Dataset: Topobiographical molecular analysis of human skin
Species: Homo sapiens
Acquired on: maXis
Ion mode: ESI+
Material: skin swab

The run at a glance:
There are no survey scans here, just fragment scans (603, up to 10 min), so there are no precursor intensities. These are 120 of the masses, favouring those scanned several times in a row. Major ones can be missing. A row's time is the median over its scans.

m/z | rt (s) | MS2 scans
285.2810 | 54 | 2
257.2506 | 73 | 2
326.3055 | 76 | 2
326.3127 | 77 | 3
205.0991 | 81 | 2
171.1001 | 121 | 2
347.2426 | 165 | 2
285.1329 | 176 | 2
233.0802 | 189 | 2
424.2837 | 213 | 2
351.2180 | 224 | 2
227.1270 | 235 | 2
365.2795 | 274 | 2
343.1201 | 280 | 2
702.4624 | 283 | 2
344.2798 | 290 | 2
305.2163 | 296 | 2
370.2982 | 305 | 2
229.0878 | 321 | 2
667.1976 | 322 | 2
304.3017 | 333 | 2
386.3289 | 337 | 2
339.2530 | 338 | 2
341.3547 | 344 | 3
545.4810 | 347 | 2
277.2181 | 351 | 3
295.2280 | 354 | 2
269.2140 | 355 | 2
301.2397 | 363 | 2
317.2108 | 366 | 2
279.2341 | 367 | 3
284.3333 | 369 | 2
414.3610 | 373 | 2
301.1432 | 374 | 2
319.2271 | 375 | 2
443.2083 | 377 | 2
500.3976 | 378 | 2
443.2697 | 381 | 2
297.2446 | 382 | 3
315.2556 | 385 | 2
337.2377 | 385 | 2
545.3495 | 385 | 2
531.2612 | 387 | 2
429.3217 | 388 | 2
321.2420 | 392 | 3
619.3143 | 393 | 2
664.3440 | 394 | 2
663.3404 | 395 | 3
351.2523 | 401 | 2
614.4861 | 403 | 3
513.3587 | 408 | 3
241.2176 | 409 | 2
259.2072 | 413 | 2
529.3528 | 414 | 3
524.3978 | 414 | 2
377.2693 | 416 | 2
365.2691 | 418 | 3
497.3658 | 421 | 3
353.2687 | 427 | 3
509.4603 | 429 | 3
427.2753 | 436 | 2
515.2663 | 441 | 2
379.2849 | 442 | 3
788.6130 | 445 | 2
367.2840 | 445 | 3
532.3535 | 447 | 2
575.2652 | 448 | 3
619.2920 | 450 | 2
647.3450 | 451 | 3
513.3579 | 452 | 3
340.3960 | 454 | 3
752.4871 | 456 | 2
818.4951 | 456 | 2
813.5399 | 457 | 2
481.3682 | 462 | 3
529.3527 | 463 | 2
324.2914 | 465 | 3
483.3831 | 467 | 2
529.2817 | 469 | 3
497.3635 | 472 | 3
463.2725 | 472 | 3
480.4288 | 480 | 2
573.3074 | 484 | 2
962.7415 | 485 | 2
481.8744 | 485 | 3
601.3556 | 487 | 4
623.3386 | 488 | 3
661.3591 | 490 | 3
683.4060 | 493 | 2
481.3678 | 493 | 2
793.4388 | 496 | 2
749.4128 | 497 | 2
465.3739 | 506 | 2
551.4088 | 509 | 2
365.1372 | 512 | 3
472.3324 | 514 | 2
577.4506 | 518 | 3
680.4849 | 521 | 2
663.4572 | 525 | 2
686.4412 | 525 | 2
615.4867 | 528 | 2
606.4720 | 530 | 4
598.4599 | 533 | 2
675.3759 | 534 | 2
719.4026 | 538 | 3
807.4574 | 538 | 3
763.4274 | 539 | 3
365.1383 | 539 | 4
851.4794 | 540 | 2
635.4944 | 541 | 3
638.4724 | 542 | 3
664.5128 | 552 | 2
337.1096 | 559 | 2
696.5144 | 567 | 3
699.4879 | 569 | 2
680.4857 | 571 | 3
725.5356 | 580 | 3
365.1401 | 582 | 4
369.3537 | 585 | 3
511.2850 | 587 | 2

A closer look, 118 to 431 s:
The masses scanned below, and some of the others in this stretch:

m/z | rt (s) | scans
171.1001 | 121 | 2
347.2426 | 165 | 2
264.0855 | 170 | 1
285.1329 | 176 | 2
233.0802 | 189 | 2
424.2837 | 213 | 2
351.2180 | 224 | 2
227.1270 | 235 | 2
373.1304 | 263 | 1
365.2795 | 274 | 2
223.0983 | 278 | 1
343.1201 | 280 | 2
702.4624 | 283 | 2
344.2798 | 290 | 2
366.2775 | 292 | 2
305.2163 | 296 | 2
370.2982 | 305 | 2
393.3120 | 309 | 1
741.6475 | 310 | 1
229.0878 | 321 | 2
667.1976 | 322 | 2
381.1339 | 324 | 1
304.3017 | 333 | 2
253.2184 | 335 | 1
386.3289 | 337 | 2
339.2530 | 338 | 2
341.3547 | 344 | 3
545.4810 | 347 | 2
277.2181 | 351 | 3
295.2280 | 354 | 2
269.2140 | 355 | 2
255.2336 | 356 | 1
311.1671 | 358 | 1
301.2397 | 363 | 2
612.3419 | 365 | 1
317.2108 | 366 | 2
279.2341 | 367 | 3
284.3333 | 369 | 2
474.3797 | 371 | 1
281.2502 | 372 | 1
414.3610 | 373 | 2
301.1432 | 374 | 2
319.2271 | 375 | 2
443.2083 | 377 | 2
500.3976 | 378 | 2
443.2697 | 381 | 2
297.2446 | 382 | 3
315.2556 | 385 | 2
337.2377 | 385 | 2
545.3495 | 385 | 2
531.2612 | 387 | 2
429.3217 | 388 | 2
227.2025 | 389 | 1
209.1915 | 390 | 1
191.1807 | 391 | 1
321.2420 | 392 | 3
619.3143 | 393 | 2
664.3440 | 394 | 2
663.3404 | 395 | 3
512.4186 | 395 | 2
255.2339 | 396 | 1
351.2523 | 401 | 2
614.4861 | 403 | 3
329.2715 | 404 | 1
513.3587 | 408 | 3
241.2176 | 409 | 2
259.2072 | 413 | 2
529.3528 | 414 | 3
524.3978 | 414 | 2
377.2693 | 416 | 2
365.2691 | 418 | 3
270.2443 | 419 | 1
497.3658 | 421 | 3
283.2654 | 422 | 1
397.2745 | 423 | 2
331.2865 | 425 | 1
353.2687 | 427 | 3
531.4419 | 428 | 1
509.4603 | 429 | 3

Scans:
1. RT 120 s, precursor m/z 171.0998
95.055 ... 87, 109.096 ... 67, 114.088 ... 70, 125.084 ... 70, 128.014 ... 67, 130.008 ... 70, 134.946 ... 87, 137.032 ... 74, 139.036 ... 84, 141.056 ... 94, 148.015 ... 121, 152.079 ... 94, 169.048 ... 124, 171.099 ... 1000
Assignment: Best ion formula, uncertain: C9H15O3+. A better scan would help confirm this.

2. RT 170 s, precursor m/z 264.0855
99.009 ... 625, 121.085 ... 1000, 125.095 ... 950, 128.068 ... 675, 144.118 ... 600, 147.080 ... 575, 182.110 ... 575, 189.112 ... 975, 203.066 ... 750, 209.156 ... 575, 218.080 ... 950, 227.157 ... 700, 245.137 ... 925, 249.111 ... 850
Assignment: Best ion formula, uncertain: C13H14NO5+. A better scan would help confirm this. Some main peaks are unassigned, so the spectrum may be mixed.

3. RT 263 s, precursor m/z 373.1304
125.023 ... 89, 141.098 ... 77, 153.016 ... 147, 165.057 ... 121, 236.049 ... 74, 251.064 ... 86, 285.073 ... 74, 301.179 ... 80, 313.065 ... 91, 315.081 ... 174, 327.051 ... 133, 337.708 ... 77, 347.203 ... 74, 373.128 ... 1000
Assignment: [M+H]+ of C20H20O7; best candidate, uncertain: Sinensetin, COc1ccc(-c2cc(=O)c3c(OC)c(OC)c(OC)cc3o2)cc1OC.

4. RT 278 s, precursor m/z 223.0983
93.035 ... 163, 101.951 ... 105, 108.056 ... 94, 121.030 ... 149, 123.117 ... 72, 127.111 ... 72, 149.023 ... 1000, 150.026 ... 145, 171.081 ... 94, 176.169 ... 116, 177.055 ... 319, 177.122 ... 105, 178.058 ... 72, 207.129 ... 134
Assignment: C12H15O4+; most likely C12H14O4 as [M+H]+. No structure assigned. (p = 0.90).
Fragment ions:
- 177.055: C10H9O3+ loss of C2H6O
- 149.023: C8H5O3+ loss of C4H10O
- 123.117: C9H15+ loss of C3O4
Structure candidates for C12H14O4 [M+H]+, most likely first:
- Diethyl phthalate, CCOC(=O)c1ccccc1C(=O)OCC, p=0.43
- Monobutyl phthalate, CCCCOC(=O)c1ccccc1C(=O)O, p=0.16
- other, p=0.41

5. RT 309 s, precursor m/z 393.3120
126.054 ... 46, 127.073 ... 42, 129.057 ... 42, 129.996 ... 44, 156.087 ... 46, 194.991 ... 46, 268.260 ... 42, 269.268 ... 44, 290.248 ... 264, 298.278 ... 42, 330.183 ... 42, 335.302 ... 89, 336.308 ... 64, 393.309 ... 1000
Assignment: Tentatively Myristamidopropyl betaine, CCCCCCCCCCCCCC(=O)NCCC[N+](C)(C)CC(=O)[O-] or a related isomer (C21H42N2O3, [M+Na]+). This ion alone may not settle the call. (p = 0.55).
Fragment ions:
- 393.309: C21H42N2NaO3+ (precursor)
- 290.248: C19H32NO+
- 268.260: C17H34NO+
- 126.054: C6H8NO2+

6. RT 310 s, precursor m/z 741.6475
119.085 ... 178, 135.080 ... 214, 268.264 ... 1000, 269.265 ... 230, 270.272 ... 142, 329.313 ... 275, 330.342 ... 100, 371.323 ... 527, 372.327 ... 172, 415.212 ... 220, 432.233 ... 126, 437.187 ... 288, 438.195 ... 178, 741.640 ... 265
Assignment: Appears at about the same time as scan 5, and the two masses fit one molecule, C21H42N2O3, as [M+Na]+ there and [2M+H]+ here. The ion is then C42H85N4O6+.
Fragment ions:
- 741.640: C42H85N4O6+ (precursor)
- 371.323: C21H43N2O3+
- 330.342: C19H44N3O+
- 329.313: C19H41N2O2+
- 268.264: C17H34NO+
- 135.080: C9H11O+
- 119.085: C9H11+

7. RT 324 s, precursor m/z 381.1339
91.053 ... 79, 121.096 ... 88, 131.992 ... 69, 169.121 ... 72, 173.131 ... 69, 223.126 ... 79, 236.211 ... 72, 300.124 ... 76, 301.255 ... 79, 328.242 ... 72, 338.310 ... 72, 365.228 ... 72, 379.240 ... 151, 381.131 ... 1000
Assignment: Best ion formula, uncertain: C20H22NaO6+. This ion alone may not settle the call.

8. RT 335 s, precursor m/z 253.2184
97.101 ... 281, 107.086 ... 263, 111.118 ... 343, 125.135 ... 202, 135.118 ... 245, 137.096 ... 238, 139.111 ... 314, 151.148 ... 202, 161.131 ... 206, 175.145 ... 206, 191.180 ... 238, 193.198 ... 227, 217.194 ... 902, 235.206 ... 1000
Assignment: Composition C16H29O2+; not identified further. (p = 0.99).
Fragment ions:
- 235.206: C16H27O+ loss of H2O
- 217.194: C16H25+ loss of 2 H2O
- 191.180: C14H23+ loss of C2H6O2
- 151.148: C11H19+
- 139.111: C9H15O+
- 137.096: C9H13O+
- 135.118: C10H15+
- 111.118: C8H15+
- 107.086: C8H11+
- 97.101: C7H13+

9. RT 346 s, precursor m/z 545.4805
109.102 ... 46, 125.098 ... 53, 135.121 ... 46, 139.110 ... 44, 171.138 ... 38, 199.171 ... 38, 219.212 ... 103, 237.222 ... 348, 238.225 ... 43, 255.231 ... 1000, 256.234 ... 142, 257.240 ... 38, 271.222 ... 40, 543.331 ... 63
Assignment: Composition C32H65O6+; not identified further. (p = 0.99).
Fragment ions:
- 255.231: C16H31O2+
- 237.222: C16H29O+
- 219.212: C16H27+
- 139.110: C9H15O+
- 109.102: C8H13+

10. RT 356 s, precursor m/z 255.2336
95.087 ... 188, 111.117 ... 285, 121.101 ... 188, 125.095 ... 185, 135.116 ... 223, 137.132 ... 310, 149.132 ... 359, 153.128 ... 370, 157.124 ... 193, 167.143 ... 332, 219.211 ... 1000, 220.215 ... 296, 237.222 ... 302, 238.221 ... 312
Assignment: C16H31O2+; most likely C16H30O2 as [M+H]+. No structure assigned. (p = 0.71).
Fragment ions:
- 237.222: C16H29O+ loss of H2O
- 219.211: C16H27+ loss of 2 H2O
- 167.143: C11H19O+ loss of C5H12O
- 153.128: C10H17O+
- 137.132: C10H17+
- 135.116: C10H15+
- 125.095: C8H13O+
- 121.101: C9H13+
- 111.117: C8H15+
- 95.087: C7H11+

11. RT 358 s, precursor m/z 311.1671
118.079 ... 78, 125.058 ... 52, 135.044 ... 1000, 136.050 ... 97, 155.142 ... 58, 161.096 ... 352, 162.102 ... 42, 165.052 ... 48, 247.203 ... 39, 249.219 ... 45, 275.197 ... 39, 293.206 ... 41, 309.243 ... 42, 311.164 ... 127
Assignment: Best structure, with high confidence: Avobenzone, COc1ccc(C(=O)CC(=O)c2ccc(C(C)(C)C)cc2)cc1 (C20H22O3, [M+H]+). (p = 0.94). Likely class: Linear 1,3-diarylpropanoids.
Fragment ions:
- 311.164: C20H23O3+ (precursor)
- 165.052: C9H9O3+
- 161.096: C11H13O+ (piece *C(=O)c1ccc(C(C)(C)C)cc1)
- 135.044: C8H7O2+ methylenedioxybenzyl or methoxybenzoyl
- 125.058: C7H9O2+
Structure candidates for C20H22O3 [M+H]+, most likely first:
- Avobenzone, COc1ccc(C(=O)CC(=O)c2ccc(C(C)(C)C)cc2)cc1, p=0.94
- other, p=0.06

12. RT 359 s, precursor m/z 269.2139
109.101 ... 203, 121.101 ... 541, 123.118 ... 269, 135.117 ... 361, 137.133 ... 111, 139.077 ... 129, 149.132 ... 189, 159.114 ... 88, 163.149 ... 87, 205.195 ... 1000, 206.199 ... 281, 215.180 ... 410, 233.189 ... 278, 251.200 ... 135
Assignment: Composition C16H29O3+; not identified further. (p = 0.98).
Fragment ions:
- 251.200: C16H27O2+ loss of H2O
- 233.189: C16H25O+ loss of 2 H2O
- 215.180: C16H23+ loss of 3 H2O
- 205.195: C15H25+ loss of CH2O2 + H2O
- 149.132: C11H17+
- 137.133: C10H17+
- 135.117: C10H15+
- 123.118: C9H15+
- 121.101: C9H13+
- 109.101: C8H13+

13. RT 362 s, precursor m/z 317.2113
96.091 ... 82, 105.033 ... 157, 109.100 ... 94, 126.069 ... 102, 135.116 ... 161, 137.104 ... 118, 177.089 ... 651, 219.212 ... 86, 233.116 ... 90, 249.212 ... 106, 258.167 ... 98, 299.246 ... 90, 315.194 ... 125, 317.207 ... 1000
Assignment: Composition C18H30NaO3+; not identified further. This ion alone may not settle the call. (p = 0.93).
Fragment ions:
- 317.207: C18H30NaO3+ (precursor)
- 233.116: C12H18NaO3+ loss of C6H12
- 219.212: C16H27+ loss of C2H3NaO3
- 135.116: C10H15+
- 105.033: C7H5O+

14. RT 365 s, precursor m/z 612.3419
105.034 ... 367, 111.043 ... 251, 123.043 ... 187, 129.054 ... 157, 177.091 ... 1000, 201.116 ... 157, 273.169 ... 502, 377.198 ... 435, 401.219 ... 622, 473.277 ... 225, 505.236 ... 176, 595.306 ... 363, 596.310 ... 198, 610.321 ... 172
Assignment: Best ion formula, uncertain: C31H50NO11+. (p = 0.84).
Fragment ions:
- 596.310: C30H46NO11+ loss of CH4
- 595.306: C31H47O11+ loss of NH3
- 473.277: C24H41O9+
- 377.198: C21H29O6+
- 273.169: C14H25O5+
- 177.091: C11H13O2+
- 129.054: C6H9O3+
- 123.043: C7H7O2+
- 111.043: C6H7O2+
- 105.034: C7H5O+

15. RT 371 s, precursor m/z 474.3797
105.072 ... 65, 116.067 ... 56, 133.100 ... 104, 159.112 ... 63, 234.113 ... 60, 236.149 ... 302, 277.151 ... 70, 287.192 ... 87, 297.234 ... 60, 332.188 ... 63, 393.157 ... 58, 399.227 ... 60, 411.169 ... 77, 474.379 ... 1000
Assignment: Best ion formula, uncertain: C26H52NO6+.

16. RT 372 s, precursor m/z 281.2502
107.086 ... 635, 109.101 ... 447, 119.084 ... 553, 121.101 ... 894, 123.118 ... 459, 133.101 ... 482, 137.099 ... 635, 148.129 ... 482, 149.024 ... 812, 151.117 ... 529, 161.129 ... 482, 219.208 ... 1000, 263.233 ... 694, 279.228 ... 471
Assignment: Best ion formula, uncertain: C18H33O2+.

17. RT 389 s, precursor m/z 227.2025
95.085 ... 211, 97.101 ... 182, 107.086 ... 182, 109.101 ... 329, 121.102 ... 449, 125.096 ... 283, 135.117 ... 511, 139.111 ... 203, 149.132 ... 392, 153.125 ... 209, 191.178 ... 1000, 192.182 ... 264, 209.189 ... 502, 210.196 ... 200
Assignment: Composition C14H27O2+; not identified further. (p = 0.92).
Fragment ions:
- 209.189: C14H25O+ loss of H2O
- 191.178: C14H23+ loss of 2 H2O
- 153.125: C10H17O+ loss of C4H10O
- 149.132: C11H17+
- 139.111: C9H15O+ loss of C5H12O
- 125.096: C8H13O+
- 121.102: C9H13+
- 109.101: C8H13+
- 107.086: C8H11+
- 97.101: C7H13+
- 95.085: C7H11+

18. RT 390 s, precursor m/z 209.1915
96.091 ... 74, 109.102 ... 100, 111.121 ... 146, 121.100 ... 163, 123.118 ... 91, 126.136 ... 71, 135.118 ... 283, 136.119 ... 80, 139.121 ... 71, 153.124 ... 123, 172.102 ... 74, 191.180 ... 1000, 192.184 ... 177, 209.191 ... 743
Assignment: C14H25O+; most likely C14H24O as [M+H]+. No structure assigned. (p = 0.81).
Fragment ions:
- 191.180: C14H23+ loss of H2O
- 121.100: C9H13+ loss of C5H12O
- 109.102: C8H13+

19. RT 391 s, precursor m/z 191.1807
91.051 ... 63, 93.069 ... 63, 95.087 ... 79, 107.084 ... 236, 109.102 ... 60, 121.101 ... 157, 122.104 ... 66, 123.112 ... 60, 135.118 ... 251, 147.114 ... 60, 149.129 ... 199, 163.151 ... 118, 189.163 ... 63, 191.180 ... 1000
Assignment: Composition C14H23+; not identified further. (p = 1.00).
Fragment ions:
- 191.180: C14H23+ (precursor)
- 135.118: C10H15+ loss of C4H8
- 121.101: C9H13+ loss of C5H10
- 109.102: C8H13+ loss of C6H10
- 107.084: C8H11+ loss of C6H12
- 95.087: C7H11+ loss of C7H12
- 93.069: C7H9+ loss of C7H14

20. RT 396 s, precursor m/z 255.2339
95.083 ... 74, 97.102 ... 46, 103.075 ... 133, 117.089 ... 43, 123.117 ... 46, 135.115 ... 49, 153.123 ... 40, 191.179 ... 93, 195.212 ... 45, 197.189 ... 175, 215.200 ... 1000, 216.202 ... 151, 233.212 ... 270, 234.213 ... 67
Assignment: Composition C16H31O2+; not identified further. (p = 0.99).
Fragment ions:
- 215.200: C13H27O2+ loss of C3H4
- 197.189: C13H25O+ loss of C3H6O
- 195.212: C14H27+ loss of C2H4O2
- 191.179: C14H23+
- 135.115: C10H15+
- 123.117: C9H15+
- 117.089: C6H13O2+
- 103.075: C5H11O2+
- 97.102: C7H13+
- 95.083: C7H11+

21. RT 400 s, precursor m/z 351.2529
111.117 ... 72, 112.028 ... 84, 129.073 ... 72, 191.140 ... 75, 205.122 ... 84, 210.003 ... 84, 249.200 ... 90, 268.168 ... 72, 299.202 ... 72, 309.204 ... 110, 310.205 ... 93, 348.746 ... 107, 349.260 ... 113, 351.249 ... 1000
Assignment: Composition C19H36NaO4+; not identified further. This ion alone may not settle the call.

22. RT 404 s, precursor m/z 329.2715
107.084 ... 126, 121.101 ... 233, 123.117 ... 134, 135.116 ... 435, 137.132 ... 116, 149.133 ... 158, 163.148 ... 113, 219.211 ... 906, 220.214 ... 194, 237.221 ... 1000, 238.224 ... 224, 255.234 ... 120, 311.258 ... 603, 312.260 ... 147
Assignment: Probably MG 16:1, C19H36O4, as [M+H]+. (p = 0.77).
Fragment ions:
- 311.258: C19H35O3+ loss of H2O
- 237.221: C16H29O+ loss of C3H8O3
- 219.211: C16H27+
- 163.148: C12H19+
- 149.133: C11H17+
- 137.132: C10H17+
- 135.116: C10H15+
- 123.117: C9H15+
- 121.101: C9H13+
- 107.084: C8H11+

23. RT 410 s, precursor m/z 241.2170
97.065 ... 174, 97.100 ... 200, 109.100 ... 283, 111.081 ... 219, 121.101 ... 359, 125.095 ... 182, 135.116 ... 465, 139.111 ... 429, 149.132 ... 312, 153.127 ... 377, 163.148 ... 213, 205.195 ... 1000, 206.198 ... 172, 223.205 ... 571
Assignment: C15H29O2+; most likely C15H28O2 as [M+H]+. No structure assigned. (p = 0.90).
Fragment ions:
- 223.205: C15H27O+ loss of H2O
- 205.195: C15H25+ loss of 2 H2O
- 163.148: C12H19+
- 153.127: C10H17O+ loss of C5H12O
- 139.111: C9H15O+
- 125.095: C8H13O+
- 121.101: C9H13+
- 111.081: C7H11O+
- 109.100: C8H13+
- 97.100: C7H13+
- 97.065: C6H9O+

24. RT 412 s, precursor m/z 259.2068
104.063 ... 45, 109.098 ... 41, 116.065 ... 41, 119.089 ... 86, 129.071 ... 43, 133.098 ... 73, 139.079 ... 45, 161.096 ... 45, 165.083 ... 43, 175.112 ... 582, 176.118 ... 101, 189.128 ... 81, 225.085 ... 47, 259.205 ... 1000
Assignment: Tentatively Tonalide, CC(=O)c1cc2c(cc1C)C(C)(C)C(C)CC2(C)C or a related isomer (C18H26O, [M+H]+). (p = 0.55).
Fragment ions:
- 259.205: C18H27O+ (precursor)
- 189.128: C13H17O+ loss of C5H10
- 175.112: C12H15O+ loss of C6H12
- 161.096: C11H13O+ loss of C7H14
- 129.071: C10H9+
Structure candidates for C18H26O [M+H]+, most likely first:
- Tonalide, CC(=O)c1cc2c(cc1C)C(C)(C)C(C)CC2(C)C, p=0.34
- CC(=O)c1cc2c(cc1C)C(C)(C)CC(C)C2(C)C, p=0.06
- traseolide, CC(=O)c1cc2c(cc1C)C(C)(C)C(C)C2C(C)C, p=0.05
- other, p=0.55

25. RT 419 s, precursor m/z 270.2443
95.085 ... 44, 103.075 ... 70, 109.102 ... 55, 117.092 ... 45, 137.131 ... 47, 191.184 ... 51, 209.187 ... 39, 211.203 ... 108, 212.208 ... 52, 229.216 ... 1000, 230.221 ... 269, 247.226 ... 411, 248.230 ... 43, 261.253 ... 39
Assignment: Best ion formula, uncertain: C16H32NO2+. A better scan would help confirm this. (p = 0.74).
Fragment ions:
- 229.216: C14H29O2+ loss of C2H3N
- 211.203: C14H27O+ loss of C2H5NO
- 137.131: C10H17+
- 109.102: C8H13+
- 103.075: C5H11O2+
- 95.085: C7H11+

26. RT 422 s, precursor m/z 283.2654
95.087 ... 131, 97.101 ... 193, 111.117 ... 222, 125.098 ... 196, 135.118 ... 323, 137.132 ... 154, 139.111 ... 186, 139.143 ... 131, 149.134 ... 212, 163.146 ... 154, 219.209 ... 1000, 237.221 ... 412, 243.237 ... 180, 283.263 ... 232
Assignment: C18H35O2+; most likely C18H34O2 as [M+H]+. No structure assigned. (p = 0.81). Likely class: Fatty Acyls.
Fragment ions:
- 283.263: C18H35O2+ (precursor)
- 237.221: C16H29O+ loss of C2H6O
- 219.209: C16H27+
- 139.111: C9H15O+
- 137.132: C10H17+
- 135.118: C10H15+
- 111.117: C8H15+
- 97.101: C7H13+

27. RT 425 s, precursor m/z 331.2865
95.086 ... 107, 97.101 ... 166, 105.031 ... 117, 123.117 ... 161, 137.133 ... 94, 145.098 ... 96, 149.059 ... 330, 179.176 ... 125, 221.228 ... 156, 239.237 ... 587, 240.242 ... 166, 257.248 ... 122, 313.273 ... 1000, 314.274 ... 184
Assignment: Composition C19H39O4+; not identified further. (p = 0.91).
Fragment ions:
- 313.273: C19H37O3+ loss of H2O
- 257.248: C16H33O2+ loss of C3H6O2
- 239.237: C16H31O+ loss of C3H8O3
- 179.176: C13H23+
- 137.133: C10H17+
- 123.117: C9H15+
- 97.101: C7H13+
- 95.086: C7H11+

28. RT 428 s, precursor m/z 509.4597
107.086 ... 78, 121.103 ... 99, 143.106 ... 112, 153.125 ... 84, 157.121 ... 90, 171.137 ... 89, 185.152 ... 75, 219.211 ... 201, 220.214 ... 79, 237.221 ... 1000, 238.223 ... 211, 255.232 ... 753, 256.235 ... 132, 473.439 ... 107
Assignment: Composition C32H61O4+; not identified further. (p = 1.00).
Fragment ions:
- 255.232: C16H31O2+
- 237.221: C16H29O+
- 219.211: C16H27+
- 185.152: C11H21O2+
- 171.137: C10H19O2+
- 157.121: C9H17O2+
- 153.125: C10H17O+
- 143.106: C8H15O2+
- 107.086: C8H11+

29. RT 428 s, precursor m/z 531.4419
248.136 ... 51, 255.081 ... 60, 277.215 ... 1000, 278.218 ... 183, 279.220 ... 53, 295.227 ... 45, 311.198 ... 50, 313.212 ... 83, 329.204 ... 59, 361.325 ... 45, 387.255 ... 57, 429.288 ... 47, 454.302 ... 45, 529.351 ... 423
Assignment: Composition C32H60NaO4+; not identified further. This ion alone may not settle the call. (p = 0.98).
Fragment ions:
- 361.325: C21H45O4+
- 295.227: C18H31O3+

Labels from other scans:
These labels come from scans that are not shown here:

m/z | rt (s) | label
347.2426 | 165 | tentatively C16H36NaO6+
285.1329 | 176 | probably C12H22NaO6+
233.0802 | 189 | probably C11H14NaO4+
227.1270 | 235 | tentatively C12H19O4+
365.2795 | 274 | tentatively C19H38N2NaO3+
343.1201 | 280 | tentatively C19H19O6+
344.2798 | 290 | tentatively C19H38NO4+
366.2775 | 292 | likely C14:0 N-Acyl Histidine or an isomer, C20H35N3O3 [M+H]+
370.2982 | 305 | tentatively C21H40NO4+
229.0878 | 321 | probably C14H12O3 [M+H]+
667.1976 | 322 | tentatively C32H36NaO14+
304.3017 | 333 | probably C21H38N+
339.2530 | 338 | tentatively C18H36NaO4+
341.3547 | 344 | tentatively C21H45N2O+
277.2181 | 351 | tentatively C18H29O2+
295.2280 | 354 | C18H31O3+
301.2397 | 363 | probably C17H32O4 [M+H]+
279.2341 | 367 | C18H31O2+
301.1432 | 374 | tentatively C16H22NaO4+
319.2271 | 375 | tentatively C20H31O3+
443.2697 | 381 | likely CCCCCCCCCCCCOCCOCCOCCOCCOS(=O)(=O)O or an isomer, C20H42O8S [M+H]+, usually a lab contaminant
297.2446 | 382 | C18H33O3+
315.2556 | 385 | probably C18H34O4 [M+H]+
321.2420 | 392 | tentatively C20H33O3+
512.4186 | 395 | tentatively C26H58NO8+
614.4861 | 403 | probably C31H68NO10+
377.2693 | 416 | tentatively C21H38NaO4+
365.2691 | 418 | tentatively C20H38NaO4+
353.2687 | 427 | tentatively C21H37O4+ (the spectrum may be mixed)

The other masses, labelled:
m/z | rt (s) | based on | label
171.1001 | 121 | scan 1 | tentatively C9H15O3+
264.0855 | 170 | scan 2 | tentatively C13H14NO5+ (the spectrum may be mixed)
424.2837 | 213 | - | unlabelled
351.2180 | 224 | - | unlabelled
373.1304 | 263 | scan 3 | tentatively Sinensetin, C20H20O7 [M+H]+
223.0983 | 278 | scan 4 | probably C12H14O4 [M+H]+
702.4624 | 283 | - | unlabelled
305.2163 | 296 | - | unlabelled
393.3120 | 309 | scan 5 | tentatively Myristamidopropyl betaine or an isomer, C21H42N2O3 [M+Na]+, usually a lab contaminant
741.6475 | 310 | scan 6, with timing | probably [2M+H]+ of the molecule that gives 393.3120 (tentatively Myristamidopropyl betaine or an isomer), usually a lab contaminant
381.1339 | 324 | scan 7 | tentatively C20H22NaO6+
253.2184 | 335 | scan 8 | C16H29O2+
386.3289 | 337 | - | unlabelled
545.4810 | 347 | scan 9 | C32H65O6+
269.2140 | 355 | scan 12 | C16H29O3+
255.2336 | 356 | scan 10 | probably C16H30O2 [M+H]+
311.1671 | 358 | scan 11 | Avobenzone, C20H22O3 [M+H]+
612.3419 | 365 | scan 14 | tentatively C31H50NO11+
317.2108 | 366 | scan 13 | probably C18H30NaO3+
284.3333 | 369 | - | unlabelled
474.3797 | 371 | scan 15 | tentatively C26H52NO6+
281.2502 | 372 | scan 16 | tentatively C18H33O2+
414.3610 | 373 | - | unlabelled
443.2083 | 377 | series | probably a PEG-type polymer or detergent, in a series with steps of C2H4O
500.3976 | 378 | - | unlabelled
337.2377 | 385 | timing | probably [M+Na]+ of the molecule that gives 315.2556 (C18H34O4)
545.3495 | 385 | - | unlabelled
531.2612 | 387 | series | probably a PEG-type polymer or detergent, in a series with steps of C2H4O
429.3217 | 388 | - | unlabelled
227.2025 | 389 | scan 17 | C14H27O2+
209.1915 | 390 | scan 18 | probably C14H24O [M+H]+
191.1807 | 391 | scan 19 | C14H23+
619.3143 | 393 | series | probably a PEG-type polymer or detergent, in a series with steps of C2H4O
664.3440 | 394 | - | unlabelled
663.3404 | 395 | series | probably a PEG-type polymer or detergent, in a series with steps of C2H4O
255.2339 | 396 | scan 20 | C16H31O2+
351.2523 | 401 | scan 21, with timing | probably [M+Na]+ of the molecule that gives 329.2715 (likely MG 16:1)
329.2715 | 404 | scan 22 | likely MG 16:1, C19H36O4 [M+H]+
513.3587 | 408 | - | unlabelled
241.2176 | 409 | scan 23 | probably C15H28O2 [M+H]+
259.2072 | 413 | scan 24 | tentatively Tonalide or an isomer, C18H26O [M+H]+
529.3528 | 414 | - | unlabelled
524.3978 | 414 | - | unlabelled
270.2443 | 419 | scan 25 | tentatively C16H32NO2+
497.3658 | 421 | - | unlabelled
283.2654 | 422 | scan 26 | probably C18H34O2 [M+H]+
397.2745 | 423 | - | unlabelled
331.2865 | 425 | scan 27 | C19H39O4+
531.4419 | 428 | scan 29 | probably C32H60NaO4+
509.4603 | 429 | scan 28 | C32H61O4+

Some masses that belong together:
- At 309 s, 2 masses probably come from one molecule, tentatively Myristamidopropyl betaine or an isomer (C21H42N2O3), usually a lab contaminant: 393.3120 [M+Na]+ and 741.6475 [2M+H]+.
- At 385 s, 2 masses probably come from one molecule, C18H34O4: 315.2556 [M+H]+ and 337.2377 [M+Na]+.
- At 404 s, 2 masses probably come from one molecule, likely MG 16:1 (C19H36O4): 329.2715 [M+H]+ and 351.2523 [M+Na]+.